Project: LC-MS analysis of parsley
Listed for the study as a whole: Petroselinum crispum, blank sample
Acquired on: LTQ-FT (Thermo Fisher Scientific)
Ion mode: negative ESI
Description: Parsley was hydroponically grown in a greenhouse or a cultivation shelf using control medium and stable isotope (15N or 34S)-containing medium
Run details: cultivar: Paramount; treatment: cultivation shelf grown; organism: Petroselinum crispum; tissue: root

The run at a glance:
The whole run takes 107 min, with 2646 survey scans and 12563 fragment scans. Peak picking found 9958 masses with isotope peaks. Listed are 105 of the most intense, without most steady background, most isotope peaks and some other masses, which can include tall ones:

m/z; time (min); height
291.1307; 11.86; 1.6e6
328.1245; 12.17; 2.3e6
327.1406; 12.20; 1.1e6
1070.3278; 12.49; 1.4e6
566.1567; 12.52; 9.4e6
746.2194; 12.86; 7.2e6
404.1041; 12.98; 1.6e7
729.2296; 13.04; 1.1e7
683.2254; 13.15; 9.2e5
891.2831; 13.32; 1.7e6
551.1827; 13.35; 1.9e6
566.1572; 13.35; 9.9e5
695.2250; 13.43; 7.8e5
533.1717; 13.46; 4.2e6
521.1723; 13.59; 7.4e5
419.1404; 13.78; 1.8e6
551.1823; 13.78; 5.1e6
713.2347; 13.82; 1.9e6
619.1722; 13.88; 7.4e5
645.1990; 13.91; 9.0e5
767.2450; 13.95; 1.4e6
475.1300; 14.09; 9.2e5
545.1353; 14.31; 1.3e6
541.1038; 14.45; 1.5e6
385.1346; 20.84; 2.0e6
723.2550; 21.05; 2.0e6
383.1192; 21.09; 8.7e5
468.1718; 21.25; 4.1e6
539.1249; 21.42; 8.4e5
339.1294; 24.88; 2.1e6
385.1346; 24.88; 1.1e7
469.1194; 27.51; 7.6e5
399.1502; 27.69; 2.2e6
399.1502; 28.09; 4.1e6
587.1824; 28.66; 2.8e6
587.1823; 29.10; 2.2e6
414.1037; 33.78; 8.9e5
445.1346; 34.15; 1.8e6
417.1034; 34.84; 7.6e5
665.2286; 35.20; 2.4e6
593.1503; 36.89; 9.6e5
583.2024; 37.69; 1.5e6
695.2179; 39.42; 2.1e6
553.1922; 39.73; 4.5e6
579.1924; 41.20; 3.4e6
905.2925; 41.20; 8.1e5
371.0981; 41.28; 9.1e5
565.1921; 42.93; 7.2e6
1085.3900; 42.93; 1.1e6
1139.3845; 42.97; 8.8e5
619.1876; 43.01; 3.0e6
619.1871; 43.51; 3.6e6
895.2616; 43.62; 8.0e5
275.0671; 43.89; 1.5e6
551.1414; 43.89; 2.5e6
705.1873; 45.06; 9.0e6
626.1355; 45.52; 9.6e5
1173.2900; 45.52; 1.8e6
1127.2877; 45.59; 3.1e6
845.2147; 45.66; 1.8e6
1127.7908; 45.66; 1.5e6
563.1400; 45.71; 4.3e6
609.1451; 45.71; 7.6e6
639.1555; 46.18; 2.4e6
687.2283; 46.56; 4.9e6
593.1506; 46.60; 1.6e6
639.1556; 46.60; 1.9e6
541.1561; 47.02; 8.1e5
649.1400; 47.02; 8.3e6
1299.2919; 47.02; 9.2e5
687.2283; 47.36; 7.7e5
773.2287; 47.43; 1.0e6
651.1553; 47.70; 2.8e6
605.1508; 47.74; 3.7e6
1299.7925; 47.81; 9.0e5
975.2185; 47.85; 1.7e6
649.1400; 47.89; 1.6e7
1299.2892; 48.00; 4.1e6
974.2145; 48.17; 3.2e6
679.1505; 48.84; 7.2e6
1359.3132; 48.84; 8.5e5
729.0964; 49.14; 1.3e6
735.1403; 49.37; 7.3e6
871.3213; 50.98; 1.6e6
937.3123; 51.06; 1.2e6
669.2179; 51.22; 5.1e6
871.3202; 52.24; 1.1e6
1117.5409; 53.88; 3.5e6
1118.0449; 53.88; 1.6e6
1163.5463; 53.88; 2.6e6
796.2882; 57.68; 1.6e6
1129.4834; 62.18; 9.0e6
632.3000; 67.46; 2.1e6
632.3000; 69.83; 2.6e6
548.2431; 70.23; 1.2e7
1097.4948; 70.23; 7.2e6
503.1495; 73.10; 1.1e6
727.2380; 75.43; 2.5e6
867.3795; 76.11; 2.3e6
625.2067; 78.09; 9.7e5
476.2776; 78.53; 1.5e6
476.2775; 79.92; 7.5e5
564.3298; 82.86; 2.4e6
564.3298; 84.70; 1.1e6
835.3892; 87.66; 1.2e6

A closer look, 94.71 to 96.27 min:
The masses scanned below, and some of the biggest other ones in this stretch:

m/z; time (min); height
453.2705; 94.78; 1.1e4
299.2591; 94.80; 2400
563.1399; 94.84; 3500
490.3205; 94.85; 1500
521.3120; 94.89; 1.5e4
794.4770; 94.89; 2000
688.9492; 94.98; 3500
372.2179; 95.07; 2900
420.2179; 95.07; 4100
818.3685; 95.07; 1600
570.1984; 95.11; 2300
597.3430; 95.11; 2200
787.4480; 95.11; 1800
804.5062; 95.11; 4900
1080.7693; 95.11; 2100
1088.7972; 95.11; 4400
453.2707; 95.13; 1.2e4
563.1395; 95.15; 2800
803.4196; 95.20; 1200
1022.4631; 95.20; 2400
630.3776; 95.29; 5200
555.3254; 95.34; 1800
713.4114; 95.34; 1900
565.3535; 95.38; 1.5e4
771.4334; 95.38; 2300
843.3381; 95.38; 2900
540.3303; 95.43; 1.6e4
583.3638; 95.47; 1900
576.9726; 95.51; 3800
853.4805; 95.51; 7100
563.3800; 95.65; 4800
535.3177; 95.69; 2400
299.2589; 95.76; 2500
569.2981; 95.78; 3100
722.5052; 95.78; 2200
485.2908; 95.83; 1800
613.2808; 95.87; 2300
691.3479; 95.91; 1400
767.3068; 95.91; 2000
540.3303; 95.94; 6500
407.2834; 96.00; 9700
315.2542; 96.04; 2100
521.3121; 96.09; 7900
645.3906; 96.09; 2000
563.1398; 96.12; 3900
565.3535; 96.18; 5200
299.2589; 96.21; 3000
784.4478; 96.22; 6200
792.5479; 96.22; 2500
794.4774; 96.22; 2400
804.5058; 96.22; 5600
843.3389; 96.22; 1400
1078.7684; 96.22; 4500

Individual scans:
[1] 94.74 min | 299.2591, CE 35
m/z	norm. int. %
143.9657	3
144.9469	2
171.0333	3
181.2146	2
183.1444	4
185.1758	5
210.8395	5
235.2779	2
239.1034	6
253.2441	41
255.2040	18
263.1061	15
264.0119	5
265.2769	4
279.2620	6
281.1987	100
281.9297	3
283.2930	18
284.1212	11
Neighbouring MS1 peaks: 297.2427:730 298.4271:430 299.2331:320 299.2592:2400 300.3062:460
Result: Best ion formula, uncertain: C18H35O3-. Some main peaks are unassigned, so the spectrum may be mixed.

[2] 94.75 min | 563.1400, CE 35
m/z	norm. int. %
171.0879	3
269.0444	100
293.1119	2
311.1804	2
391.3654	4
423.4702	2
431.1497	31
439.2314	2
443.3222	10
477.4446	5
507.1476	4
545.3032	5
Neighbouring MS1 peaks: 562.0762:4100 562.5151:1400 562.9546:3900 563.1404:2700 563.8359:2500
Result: Best ion formula, uncertain: C26H27O14-. The spectrum may be mixed.
Annotated peaks: 269.0444 = C15H9O5-
Ranked candidates for C26H28O14 [M-H]-: 17% Apiin, O=c1cc(-c2ccc(O)cc2)oc2cc(OC3OC(CO)C(O)C(O)C3OC3OCC(O)(CO)C3O)cc(O)c12; 5% O=c1cc(-c2ccc(OC3OC(CO)C(OC4OC(CO)C(O)C4O)C(O)C3O)cc2)oc2cc(O)cc(O)c12; 4% O=c1cc(OC2OC(CO)C(O)C(O)C2OC2OCC(O)(CO)C2O)cc2oc(-c3ccc(O)cc3)cc(O)c1-2; 3% O=c1cc(-c2ccc(O)cc2)oc2cc(OC3OC(CO)C(OC4OCC(O)(CO)C4O)C(O)C3O)cc(O)c12; 3% O=c1cc(-c2ccc(O)cc2)oc2cc(OC3OC(CO)C(O)C(O)C3OC3OCC(O)C(O)C3O)cc(O)c12; 68% something else

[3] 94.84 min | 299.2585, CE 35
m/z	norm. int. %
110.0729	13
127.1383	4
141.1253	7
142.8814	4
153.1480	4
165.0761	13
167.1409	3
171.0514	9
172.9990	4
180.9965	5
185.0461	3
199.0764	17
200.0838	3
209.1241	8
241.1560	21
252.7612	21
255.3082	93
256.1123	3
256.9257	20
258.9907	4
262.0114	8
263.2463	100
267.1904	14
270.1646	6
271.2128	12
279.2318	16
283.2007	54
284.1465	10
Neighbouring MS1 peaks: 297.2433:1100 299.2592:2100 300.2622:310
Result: Best ion formula, uncertain: C18H35O3-. Some main peaks are unassigned, so the spectrum may be mixed.

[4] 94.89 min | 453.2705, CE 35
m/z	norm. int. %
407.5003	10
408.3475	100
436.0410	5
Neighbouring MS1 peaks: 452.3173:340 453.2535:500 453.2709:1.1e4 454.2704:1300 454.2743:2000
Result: Best ion formula, uncertain: C22H37N4O6-. A better scan would help confirm this. Some main peaks are unassigned, so the spectrum may be mixed.

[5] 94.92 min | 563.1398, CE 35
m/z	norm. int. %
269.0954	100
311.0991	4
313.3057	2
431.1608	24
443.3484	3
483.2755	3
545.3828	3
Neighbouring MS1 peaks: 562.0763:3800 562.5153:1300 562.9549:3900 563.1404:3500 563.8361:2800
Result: Composition C26H27O14-; not identified further. A better scan would help confirm this. The spectrum may be mixed.

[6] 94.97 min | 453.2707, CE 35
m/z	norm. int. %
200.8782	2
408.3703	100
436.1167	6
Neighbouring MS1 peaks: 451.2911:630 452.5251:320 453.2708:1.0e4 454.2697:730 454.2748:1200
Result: Best ion formula, uncertain: C22H37N4O6-. A better scan would help confirm this. Some main peaks are unassigned, so the spectrum may be mixed.

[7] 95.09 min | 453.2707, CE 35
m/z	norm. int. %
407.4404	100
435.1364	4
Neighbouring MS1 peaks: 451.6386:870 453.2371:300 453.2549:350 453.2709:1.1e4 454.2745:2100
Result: Best ion formula, uncertain: C22H37N4O6-. A better scan would help confirm this. Some main peaks are unassigned, so the spectrum may be mixed.

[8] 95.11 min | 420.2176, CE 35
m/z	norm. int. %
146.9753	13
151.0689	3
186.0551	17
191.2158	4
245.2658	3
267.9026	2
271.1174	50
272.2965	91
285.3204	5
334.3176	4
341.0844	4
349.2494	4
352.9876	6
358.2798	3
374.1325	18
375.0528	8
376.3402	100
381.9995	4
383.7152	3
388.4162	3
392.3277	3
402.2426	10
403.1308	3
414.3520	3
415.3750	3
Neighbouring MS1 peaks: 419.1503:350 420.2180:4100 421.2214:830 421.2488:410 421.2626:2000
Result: Best ion formula, uncertain: C26H30NO4-. A better scan would help confirm this. Some main peaks are unassigned, so the spectrum may be mixed.

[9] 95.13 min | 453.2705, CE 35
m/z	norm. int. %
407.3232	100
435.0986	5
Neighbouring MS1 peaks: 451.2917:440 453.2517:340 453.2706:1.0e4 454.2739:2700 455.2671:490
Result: Best ion formula, uncertain: C22H37N4O6-. A better scan would help confirm this. Some main peaks are unassigned, so the spectrum may be mixed.

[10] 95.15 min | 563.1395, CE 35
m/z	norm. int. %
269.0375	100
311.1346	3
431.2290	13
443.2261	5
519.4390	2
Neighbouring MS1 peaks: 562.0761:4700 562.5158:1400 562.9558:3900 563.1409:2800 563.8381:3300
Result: Composition C26H27O14-; not identified further. A better scan would help confirm this. The spectrum may be mixed.

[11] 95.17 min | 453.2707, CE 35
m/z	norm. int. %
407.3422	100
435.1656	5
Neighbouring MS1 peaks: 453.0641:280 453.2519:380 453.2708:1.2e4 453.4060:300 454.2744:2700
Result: Best ion formula, uncertain: C22H37N4O6-. A better scan would help confirm this. Some main peaks are unassigned, so the spectrum may be mixed.

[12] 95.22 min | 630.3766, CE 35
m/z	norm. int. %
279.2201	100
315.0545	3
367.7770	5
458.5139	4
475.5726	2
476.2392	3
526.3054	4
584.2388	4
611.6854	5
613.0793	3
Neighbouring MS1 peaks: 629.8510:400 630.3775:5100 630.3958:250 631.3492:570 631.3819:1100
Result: Candidate ion formulas, none certain: C32H57NO9P- 0.67; C34H52N3O8- 0.09. Top candidate: [M-H]- of C32H58NO9P.

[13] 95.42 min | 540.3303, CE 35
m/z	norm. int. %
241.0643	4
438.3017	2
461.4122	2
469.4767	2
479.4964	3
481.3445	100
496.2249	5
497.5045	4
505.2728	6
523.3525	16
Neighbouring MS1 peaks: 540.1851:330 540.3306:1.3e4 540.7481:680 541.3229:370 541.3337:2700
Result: Best ion formula, uncertain: C25H51NO9P-. A better scan would help confirm this. Some main peaks are unassigned, so the spectrum may be mixed.

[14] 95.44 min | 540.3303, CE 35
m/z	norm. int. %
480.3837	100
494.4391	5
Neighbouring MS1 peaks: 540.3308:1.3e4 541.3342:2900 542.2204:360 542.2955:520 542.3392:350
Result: Composition C25H51NO9P-; not identified further. Some main peaks are unassigned, so the spectrum may be mixed.

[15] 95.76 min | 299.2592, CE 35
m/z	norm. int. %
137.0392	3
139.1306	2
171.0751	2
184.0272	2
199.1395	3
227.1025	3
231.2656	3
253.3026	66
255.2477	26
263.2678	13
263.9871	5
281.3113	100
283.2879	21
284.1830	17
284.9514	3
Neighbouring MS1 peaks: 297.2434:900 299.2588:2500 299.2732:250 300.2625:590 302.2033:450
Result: Best ion formula, uncertain: C18H35O3-. Some main peaks are unassigned, so the spectrum may be mixed.

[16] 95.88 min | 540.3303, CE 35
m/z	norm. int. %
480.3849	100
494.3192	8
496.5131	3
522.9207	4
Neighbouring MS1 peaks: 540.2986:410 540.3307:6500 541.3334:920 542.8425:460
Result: Best ion formula, uncertain: C25H51NO9P-. Some main peaks are unassigned, so the spectrum may be mixed.

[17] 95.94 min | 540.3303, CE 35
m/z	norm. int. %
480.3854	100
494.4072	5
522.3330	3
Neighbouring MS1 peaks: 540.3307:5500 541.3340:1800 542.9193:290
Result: Best ion formula, uncertain: C25H51NO9P-. Some main peaks are unassigned, so the spectrum may be mixed.

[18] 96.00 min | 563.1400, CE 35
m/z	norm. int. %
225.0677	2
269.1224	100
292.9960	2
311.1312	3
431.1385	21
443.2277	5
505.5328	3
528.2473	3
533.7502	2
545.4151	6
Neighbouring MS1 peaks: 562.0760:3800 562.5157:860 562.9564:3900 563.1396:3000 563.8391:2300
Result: Best ion formula, uncertain: C26H27O14-. A better scan would help confirm this. The spectrum may be mixed.

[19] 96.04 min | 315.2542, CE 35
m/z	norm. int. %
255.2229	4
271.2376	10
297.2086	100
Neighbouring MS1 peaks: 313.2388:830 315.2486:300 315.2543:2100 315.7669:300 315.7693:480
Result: Best ion formula, uncertain: C18H35O4-. Some main peaks are unassigned, so the spectrum may be mixed.

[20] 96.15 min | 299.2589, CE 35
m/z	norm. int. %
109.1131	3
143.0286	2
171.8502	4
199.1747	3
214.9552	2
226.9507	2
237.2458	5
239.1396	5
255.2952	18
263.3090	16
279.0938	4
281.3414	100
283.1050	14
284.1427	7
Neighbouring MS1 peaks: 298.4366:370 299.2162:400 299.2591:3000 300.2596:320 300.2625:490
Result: Best ion formula, uncertain: C18H35O3-. Some main peaks are unassigned, so the spectrum may be mixed.

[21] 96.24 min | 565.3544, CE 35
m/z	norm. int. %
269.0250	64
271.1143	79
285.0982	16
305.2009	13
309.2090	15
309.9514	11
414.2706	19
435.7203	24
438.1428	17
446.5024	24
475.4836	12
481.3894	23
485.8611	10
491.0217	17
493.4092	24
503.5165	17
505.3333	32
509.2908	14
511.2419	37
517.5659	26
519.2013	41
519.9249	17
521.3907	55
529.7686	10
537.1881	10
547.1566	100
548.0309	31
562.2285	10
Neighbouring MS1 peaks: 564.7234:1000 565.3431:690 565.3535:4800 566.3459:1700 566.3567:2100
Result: Losses from the precursor: C4H8 to 509.2908, C2H4O2 to 505.3333.

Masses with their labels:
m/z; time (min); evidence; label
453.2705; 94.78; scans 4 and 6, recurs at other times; tentatively C22H37N4O6- (the spectrum may be mixed) (perhaps background, or a peak's tail)
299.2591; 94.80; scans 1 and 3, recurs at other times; tentatively C18H35O3- (the spectrum may be mixed) (perhaps background, or a peak's tail)
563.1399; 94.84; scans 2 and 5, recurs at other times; tentatively C26H27O14- (the spectrum may be mixed) (perhaps background, or a peak's tail)
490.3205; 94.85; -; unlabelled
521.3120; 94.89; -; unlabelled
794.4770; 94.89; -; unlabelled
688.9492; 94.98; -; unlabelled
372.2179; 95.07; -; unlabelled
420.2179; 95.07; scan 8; tentatively C26H30NO4- (the spectrum may be mixed)
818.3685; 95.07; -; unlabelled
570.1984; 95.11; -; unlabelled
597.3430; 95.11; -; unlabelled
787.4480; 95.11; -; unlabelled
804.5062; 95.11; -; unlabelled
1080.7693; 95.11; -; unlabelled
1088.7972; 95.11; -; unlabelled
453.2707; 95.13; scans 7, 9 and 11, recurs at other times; tentatively C22H37N4O6- (the spectrum may be mixed) (perhaps background, or a peak's tail)
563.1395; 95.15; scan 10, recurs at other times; probably C26H27O14- (the spectrum may be mixed) (perhaps background, or a peak's tail)
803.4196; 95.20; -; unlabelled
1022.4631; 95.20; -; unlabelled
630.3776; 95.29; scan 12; unlabelled
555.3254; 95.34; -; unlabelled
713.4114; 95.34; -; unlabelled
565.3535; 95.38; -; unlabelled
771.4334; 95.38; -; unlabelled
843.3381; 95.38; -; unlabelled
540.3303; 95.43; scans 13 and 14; tentatively C25H51NO9P- (the spectrum may be mixed)
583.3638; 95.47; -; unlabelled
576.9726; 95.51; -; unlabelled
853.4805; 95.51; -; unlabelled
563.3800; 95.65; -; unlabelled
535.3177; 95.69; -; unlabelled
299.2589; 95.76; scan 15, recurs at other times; tentatively C18H35O3- (the spectrum may be mixed) (perhaps background, or a peak's tail)
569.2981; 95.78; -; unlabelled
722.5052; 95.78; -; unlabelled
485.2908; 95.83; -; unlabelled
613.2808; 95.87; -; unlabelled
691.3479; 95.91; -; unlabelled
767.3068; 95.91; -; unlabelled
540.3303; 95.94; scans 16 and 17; tentatively C25H51NO9P- (the spectrum may be mixed)
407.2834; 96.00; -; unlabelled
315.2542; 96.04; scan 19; tentatively C18H35O4- (the spectrum may be mixed)
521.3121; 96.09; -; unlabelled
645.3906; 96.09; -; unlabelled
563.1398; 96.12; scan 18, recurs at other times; tentatively C26H27O14- (the spectrum may be mixed) (perhaps background, or a peak's tail)
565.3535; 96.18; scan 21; unlabelled
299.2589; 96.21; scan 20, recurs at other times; tentatively C18H35O3- (the spectrum may be mixed) (perhaps background, or a peak's tail)
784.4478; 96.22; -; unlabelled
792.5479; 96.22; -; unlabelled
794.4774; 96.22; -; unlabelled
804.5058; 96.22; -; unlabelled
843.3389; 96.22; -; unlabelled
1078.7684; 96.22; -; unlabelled